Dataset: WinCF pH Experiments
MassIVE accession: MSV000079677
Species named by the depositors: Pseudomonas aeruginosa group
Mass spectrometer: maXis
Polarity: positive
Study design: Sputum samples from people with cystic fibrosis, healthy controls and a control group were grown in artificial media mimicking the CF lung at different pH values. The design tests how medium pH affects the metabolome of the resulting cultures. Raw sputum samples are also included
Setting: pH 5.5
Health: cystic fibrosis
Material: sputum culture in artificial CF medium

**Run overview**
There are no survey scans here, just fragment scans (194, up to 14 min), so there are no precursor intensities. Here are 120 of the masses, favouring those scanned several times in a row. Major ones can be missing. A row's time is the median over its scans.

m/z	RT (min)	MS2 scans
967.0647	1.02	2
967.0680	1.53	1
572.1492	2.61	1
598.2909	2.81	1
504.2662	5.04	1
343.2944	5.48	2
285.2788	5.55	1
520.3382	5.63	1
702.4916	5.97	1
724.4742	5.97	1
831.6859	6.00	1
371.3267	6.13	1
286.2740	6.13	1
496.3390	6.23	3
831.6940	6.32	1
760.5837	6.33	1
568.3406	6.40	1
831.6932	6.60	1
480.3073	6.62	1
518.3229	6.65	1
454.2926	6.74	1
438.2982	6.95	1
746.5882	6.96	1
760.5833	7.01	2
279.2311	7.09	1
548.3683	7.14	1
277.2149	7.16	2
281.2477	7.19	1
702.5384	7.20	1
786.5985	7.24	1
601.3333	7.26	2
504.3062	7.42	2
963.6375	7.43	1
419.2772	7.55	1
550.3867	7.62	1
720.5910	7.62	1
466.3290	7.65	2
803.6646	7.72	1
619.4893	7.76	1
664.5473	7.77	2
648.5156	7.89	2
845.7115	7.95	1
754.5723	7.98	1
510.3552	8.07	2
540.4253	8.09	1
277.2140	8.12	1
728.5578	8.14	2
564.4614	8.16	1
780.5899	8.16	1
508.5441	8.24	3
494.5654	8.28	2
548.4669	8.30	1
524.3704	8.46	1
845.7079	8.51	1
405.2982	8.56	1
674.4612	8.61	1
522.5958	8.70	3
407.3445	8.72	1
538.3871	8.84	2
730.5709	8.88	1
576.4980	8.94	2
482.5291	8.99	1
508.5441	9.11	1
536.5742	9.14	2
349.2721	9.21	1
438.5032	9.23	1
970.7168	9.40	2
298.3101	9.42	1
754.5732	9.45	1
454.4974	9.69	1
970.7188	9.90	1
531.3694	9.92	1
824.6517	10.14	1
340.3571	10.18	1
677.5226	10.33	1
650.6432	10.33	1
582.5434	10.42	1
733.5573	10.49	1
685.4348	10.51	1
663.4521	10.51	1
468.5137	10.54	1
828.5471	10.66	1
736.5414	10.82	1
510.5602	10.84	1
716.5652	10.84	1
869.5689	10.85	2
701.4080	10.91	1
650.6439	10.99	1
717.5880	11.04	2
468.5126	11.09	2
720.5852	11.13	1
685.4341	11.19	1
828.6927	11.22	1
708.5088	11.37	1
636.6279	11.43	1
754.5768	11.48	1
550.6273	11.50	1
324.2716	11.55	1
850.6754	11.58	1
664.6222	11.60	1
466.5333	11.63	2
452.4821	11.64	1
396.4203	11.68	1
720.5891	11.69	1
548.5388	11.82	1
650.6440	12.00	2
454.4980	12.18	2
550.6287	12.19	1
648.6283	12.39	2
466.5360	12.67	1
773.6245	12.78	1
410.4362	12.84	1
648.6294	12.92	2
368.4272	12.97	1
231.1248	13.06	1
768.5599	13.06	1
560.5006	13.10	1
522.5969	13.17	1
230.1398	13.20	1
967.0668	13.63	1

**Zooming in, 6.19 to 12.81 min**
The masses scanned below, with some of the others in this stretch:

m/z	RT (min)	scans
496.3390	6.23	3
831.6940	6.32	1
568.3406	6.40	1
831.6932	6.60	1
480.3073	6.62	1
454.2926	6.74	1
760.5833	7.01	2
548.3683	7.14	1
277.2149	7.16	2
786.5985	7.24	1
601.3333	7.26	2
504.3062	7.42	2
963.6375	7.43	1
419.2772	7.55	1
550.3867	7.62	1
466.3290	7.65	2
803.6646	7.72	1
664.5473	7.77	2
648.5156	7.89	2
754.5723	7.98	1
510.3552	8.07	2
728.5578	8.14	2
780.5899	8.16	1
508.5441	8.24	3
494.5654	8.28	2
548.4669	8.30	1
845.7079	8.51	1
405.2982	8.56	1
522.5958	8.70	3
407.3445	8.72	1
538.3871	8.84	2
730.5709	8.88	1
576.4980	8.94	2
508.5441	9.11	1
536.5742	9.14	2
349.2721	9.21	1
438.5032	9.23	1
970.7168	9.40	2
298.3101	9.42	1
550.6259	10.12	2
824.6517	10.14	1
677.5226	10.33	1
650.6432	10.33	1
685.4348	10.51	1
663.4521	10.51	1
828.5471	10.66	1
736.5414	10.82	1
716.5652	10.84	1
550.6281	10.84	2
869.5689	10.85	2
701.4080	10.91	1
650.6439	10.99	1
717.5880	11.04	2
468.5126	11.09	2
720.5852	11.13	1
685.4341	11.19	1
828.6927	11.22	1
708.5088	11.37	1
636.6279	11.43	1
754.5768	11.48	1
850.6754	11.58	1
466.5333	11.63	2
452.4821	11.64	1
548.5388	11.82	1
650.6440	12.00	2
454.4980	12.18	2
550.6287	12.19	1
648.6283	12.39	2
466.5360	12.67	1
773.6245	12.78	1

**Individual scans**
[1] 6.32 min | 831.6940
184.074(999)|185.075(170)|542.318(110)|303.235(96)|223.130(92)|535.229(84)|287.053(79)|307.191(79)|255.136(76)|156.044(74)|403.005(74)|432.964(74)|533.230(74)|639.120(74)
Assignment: C47H96N2O7P+; most likely C47H95N2O7P as [M+H]+. No structure assigned. Confidence 0.74.
Peak formulas, by exact mass:
- 156.044 = C10H6NO+
- 307.191 = C18H27O4+

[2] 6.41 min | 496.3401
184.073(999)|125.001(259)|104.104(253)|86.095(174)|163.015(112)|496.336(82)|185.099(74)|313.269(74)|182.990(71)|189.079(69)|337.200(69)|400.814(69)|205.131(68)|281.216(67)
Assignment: Ion formula C24H51NO7P+; adduct and structure open. A better scan would help confirm this. Confidence 0.98.
Peak formulas, by exact mass:
- 163.015 = C5H8O4P+
- 496.336 = C24H51NO7P+ precursor

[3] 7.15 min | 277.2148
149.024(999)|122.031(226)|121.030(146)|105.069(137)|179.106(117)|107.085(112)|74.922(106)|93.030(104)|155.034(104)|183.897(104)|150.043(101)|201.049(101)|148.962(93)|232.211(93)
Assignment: Tentative composition C18H29O2+. A better scan would help confirm this. Much of the strong signal is not assigned to this ion.

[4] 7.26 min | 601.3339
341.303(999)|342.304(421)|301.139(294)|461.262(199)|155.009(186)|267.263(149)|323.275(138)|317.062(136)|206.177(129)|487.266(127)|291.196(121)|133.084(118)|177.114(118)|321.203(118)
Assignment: A weak lead: LPI 18:0, C27H53O12P, [M+H]+. Confidence 0.57.
Peak formulas, by exact mass:
- 291.196 = C18H27O3+
- 301.139 = C11H26O7P+
- 317.062 = C9H18O10P+
- 323.275 = C24H35+
- 341.303 = C21H41O3+
- 487.266 = C21H44O10P+ (C6H10O2 lost)

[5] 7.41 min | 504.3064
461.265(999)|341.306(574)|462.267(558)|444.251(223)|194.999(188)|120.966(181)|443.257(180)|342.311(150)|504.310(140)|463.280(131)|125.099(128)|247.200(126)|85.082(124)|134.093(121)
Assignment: Likely the lipid LPE 18:0 (C23H48NO7P, [M+Na]+).

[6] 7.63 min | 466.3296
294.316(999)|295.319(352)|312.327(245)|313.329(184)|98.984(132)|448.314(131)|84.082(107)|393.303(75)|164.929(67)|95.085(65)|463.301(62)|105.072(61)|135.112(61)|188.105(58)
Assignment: C23H49NO6P+; most likely C23H48NO6P as [M+H]+. No structure assigned. Confidence 0.95.
Peak formulas, by exact mass:
- 84.082 = C5H10N+
- 95.085 = C7H11+
- 98.984 = H4O4P+
- 294.316 = C20H40N+ (C3H9O6P lost)
- 312.327 = C20H42NO+ (C3H7O5P lost)

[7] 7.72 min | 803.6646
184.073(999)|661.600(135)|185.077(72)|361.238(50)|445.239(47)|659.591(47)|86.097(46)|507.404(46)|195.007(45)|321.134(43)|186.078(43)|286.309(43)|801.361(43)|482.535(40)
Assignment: Ion formula C45H92N2O7P+; adduct and structure open. Confidence 0.97.
Peak formulas, by exact mass:
- 86.097 = C5H12N+
- 286.309 = C18H40NO+

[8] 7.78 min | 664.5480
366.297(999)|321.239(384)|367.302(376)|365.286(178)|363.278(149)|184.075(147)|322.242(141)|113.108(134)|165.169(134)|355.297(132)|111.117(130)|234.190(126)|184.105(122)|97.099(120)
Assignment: Tentative composition C40H74NO6+. A better scan would help confirm this.

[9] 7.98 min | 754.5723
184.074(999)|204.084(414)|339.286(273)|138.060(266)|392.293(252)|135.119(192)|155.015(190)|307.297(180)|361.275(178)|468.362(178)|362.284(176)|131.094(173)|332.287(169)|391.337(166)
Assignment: Precursor ion composition C43H81NO7P+; no structure assigned.
Peak formulas, by exact mass:
- 391.337 = C29H43+
- 468.362 = C27H51NO3P+

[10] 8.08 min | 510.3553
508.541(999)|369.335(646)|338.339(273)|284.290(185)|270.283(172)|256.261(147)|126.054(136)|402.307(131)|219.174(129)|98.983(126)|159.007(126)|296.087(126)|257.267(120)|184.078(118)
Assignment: Tentative composition C25H53NO7P+.

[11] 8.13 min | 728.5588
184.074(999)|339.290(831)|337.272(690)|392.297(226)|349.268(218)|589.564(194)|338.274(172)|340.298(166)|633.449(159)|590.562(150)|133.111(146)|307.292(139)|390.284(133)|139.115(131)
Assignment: Tentative composition C41H79NO7P+. Confidence 0.74.
Peak formulas, by exact mass:
- 337.272 = C21H37O3+
- 339.290 = C21H39O3+
- 340.298 = C24H38N+

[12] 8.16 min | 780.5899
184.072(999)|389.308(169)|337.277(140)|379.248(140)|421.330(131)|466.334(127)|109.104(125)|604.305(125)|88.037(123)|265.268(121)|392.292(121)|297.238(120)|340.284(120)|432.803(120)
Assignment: Tentative composition C45H83NO7P+. Confidence 0.80.
Peak formulas, by exact mass:
- 337.277 = C24H35N+•
- 340.284 = C20H38NO3+
- 389.308 = C28H39N+•
- 421.330 = C26H45O4+

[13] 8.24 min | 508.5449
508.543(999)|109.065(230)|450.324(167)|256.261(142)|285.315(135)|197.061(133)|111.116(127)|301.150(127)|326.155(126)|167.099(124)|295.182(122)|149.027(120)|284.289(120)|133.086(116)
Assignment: Tentative composition C34H70NO+.

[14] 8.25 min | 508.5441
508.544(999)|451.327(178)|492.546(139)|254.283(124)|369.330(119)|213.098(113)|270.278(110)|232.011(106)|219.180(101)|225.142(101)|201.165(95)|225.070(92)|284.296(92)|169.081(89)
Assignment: Tentative composition C34H70NO+. A better scan would help confirm this.

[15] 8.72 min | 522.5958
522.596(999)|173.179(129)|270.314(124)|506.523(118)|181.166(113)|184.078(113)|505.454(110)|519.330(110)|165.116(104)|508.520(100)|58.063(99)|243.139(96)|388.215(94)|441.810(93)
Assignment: Tentative composition C36H76N+. A better scan would help confirm this.

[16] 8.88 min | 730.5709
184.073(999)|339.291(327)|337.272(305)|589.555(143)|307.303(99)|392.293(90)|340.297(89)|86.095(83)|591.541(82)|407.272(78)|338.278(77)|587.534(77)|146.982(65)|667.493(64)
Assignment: Ion formula C41H81NO7P+; adduct and structure open. Confidence 1.00.
Peak formulas, by exact mass:
- 337.272 = C21H37O3+
- 589.555 = C39H73O3+ (C2H8NO4P lost)

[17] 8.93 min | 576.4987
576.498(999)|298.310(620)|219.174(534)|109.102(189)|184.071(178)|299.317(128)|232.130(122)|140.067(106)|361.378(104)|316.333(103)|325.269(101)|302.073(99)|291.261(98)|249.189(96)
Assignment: Tentative composition C36H66NO4+.

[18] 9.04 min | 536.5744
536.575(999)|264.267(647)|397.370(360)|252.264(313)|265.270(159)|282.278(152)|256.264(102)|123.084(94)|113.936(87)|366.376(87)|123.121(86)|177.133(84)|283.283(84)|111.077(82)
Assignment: Tentative composition C36H74NO+. A better scan would help confirm this.

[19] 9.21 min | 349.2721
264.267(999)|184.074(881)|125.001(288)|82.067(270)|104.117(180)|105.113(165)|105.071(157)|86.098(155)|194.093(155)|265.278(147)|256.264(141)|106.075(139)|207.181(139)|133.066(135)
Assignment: Low-mass fragments fit 105.113 C3H13N4+. No formula scored well. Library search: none.

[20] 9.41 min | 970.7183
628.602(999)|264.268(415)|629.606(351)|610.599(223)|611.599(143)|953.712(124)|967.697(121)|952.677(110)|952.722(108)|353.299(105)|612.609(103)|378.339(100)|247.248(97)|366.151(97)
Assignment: A weak lead: Hex2Cer 42:3;O2, C54H99NO13, [M+H]+. Confidence 0.52.
Peak formulas, by exact mass:
- 264.268 = C18H34N+
- 612.609 = C42H78NO+
- 628.602 = C42H78NO2+
- 952.677 = C54H96O13+•
- 953.712 = C54H99NO12+•

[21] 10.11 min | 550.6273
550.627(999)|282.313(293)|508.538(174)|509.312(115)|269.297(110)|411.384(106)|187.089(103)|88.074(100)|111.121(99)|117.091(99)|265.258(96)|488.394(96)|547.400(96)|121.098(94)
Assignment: Tentative composition C38H80N+.

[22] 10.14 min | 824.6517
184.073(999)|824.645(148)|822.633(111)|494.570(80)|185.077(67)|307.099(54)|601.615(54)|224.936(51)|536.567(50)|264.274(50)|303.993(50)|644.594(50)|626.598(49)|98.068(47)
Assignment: [M+H]+ of PC O-40:4, C48H90NO7P (rule-based lipid annotation).

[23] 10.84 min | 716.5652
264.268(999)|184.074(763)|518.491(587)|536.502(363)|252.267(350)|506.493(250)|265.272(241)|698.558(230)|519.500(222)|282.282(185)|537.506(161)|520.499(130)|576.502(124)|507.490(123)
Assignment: Tentative: HexCer 34:1;O3 (C40H77NO9, [M+H]+).
Peak formulas, by exact mass:
- 264.268 = C18H34N+
- 506.493 = C33H64NO2+
- 518.491 = C34H64NO2+ (C6H14O7 lost)
- 520.499 = C38H64+•
- 536.502 = C34H66NO3+ (C6H12O6 lost)
- 698.558 = C40H76NO8+ (H2O lost)

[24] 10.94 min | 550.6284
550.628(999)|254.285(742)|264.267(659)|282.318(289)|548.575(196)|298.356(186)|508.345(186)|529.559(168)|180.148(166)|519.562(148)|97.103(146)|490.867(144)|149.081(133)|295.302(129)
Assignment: Tentative composition C38H80N+. Much of the strong signal is not assigned to this ion.

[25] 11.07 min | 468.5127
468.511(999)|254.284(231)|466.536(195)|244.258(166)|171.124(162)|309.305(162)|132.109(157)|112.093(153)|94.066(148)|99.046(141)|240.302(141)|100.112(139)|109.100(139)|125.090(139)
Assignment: Tentative composition C31H66NO+. A better scan would help confirm this. Much of the strong signal is not assigned to this ion.

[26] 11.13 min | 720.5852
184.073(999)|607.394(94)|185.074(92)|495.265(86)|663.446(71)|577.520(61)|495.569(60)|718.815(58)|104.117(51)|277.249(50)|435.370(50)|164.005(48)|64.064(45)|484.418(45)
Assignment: Tentative composition C40H83NO7P+. A better scan would help confirm this. Confidence 0.89.
Peak formulas, by exact mass:
- 577.520 = C37H69O4+

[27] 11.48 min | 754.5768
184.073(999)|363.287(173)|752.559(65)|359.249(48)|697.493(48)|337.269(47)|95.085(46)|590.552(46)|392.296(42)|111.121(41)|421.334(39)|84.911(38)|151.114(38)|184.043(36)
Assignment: Tentative composition C43H81NO7P+. Confidence 0.74.
Peak formulas, by exact mass:
- 95.085 = C7H11+
- 363.287 = C23H39O3+
- 392.296 = C27H38NO+
- 590.552 = C38H72NO3+ (C5H9O4P lost)

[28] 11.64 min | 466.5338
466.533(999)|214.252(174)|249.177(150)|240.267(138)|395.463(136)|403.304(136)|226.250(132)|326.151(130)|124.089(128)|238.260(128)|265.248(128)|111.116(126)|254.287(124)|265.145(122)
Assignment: Tentative composition C32H68N+. Much of the strong signal is not assigned to this ion.

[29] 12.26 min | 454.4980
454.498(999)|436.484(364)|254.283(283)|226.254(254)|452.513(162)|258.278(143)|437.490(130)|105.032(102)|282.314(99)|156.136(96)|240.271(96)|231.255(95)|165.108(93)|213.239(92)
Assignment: Tentative composition C30H64NO+.

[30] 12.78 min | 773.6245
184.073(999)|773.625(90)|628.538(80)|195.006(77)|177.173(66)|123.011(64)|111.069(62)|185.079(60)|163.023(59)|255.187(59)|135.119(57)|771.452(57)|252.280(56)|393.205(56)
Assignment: A weak lead: PC O-36:2, C44H86NO7P, [M+H]+. What was isolated is the M+1 isotope of that ion. Confidence 0.62.

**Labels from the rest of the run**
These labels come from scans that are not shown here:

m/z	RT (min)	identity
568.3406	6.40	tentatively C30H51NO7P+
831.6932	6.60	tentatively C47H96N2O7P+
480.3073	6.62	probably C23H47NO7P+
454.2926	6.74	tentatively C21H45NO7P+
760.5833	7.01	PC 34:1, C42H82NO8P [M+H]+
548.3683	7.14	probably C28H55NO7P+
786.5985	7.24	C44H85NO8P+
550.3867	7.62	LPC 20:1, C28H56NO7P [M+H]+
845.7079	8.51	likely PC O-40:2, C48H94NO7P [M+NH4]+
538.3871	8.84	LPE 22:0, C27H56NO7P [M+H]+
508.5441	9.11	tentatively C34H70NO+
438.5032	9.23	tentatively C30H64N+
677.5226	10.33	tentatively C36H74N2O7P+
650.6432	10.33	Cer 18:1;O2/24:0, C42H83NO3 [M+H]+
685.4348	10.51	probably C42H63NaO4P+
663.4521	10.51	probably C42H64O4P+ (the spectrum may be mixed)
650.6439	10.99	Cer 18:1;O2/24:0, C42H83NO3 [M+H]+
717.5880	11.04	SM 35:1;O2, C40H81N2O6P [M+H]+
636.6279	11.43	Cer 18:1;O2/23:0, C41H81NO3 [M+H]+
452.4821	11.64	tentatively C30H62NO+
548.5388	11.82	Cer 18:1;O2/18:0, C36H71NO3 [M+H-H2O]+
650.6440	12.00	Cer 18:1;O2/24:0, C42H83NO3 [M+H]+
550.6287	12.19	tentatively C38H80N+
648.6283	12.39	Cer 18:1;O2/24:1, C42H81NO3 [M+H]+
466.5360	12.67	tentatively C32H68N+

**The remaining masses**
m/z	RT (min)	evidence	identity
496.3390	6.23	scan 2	probably C24H51NO7P+
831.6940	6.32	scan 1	probably C47H95N2O7P [M+H]+
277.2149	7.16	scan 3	tentatively C18H29O2+ (the spectrum may be mixed)
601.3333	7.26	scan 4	tentatively LPI 18:0, C27H53O12P [M+H]+
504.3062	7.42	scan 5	likely LPE 18:0, C23H48NO7P [M+Na]+
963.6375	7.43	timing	probably [2M+H]+ of the molecule that gives 504.3062 (likely LPE 18:0)
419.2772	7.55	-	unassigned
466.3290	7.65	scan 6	probably C23H48NO6P [M+H]+
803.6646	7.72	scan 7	C45H92N2O7P+
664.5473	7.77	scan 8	tentatively C40H74NO6+
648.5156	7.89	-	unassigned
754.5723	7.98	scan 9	C43H81NO7P+
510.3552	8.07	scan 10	tentatively C25H53NO7P+
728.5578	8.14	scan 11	tentatively C41H79NO7P+
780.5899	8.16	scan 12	tentatively C45H83NO7P+
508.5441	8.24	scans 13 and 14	tentatively C34H70NO+
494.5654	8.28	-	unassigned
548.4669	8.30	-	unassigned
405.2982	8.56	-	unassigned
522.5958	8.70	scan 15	tentatively C36H76N+
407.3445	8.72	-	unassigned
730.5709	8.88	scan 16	C41H81NO7P+
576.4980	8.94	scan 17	tentatively C36H66NO4+
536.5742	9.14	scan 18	tentatively C36H74NO+
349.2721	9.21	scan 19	unassigned
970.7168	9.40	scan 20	tentatively Hex2Cer 42:3;O2, C54H99NO13 [M+H]+
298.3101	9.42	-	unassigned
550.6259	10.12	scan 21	tentatively C38H80N+
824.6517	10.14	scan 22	PC O-40:4, C48H90NO7P [M+H]+
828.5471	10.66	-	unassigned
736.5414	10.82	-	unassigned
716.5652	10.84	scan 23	tentatively HexCer 34:1;O3 or an isomer, C40H77NO9 [M+H]+
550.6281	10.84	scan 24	tentatively C38H80N+ (the spectrum may be mixed)
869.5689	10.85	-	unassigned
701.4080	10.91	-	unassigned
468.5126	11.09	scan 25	tentatively C31H66NO+ (the spectrum may be mixed)
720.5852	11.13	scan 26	tentatively C40H83NO7P+
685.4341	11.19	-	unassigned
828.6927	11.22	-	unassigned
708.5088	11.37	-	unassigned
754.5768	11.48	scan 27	tentatively C43H81NO7P+
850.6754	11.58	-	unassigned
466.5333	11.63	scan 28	tentatively C32H68N+ (the spectrum may be mixed)
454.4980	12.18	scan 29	tentatively C30H64NO+
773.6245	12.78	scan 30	perhaps an isotope peak of C44H87NO7P+

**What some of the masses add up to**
- At 7.42 min, 2 masses probably come from one molecule, likely LPE 18:0 (C23H48NO7P): 504.3062 [M+Na]+ and 963.6375 [2M+H]+.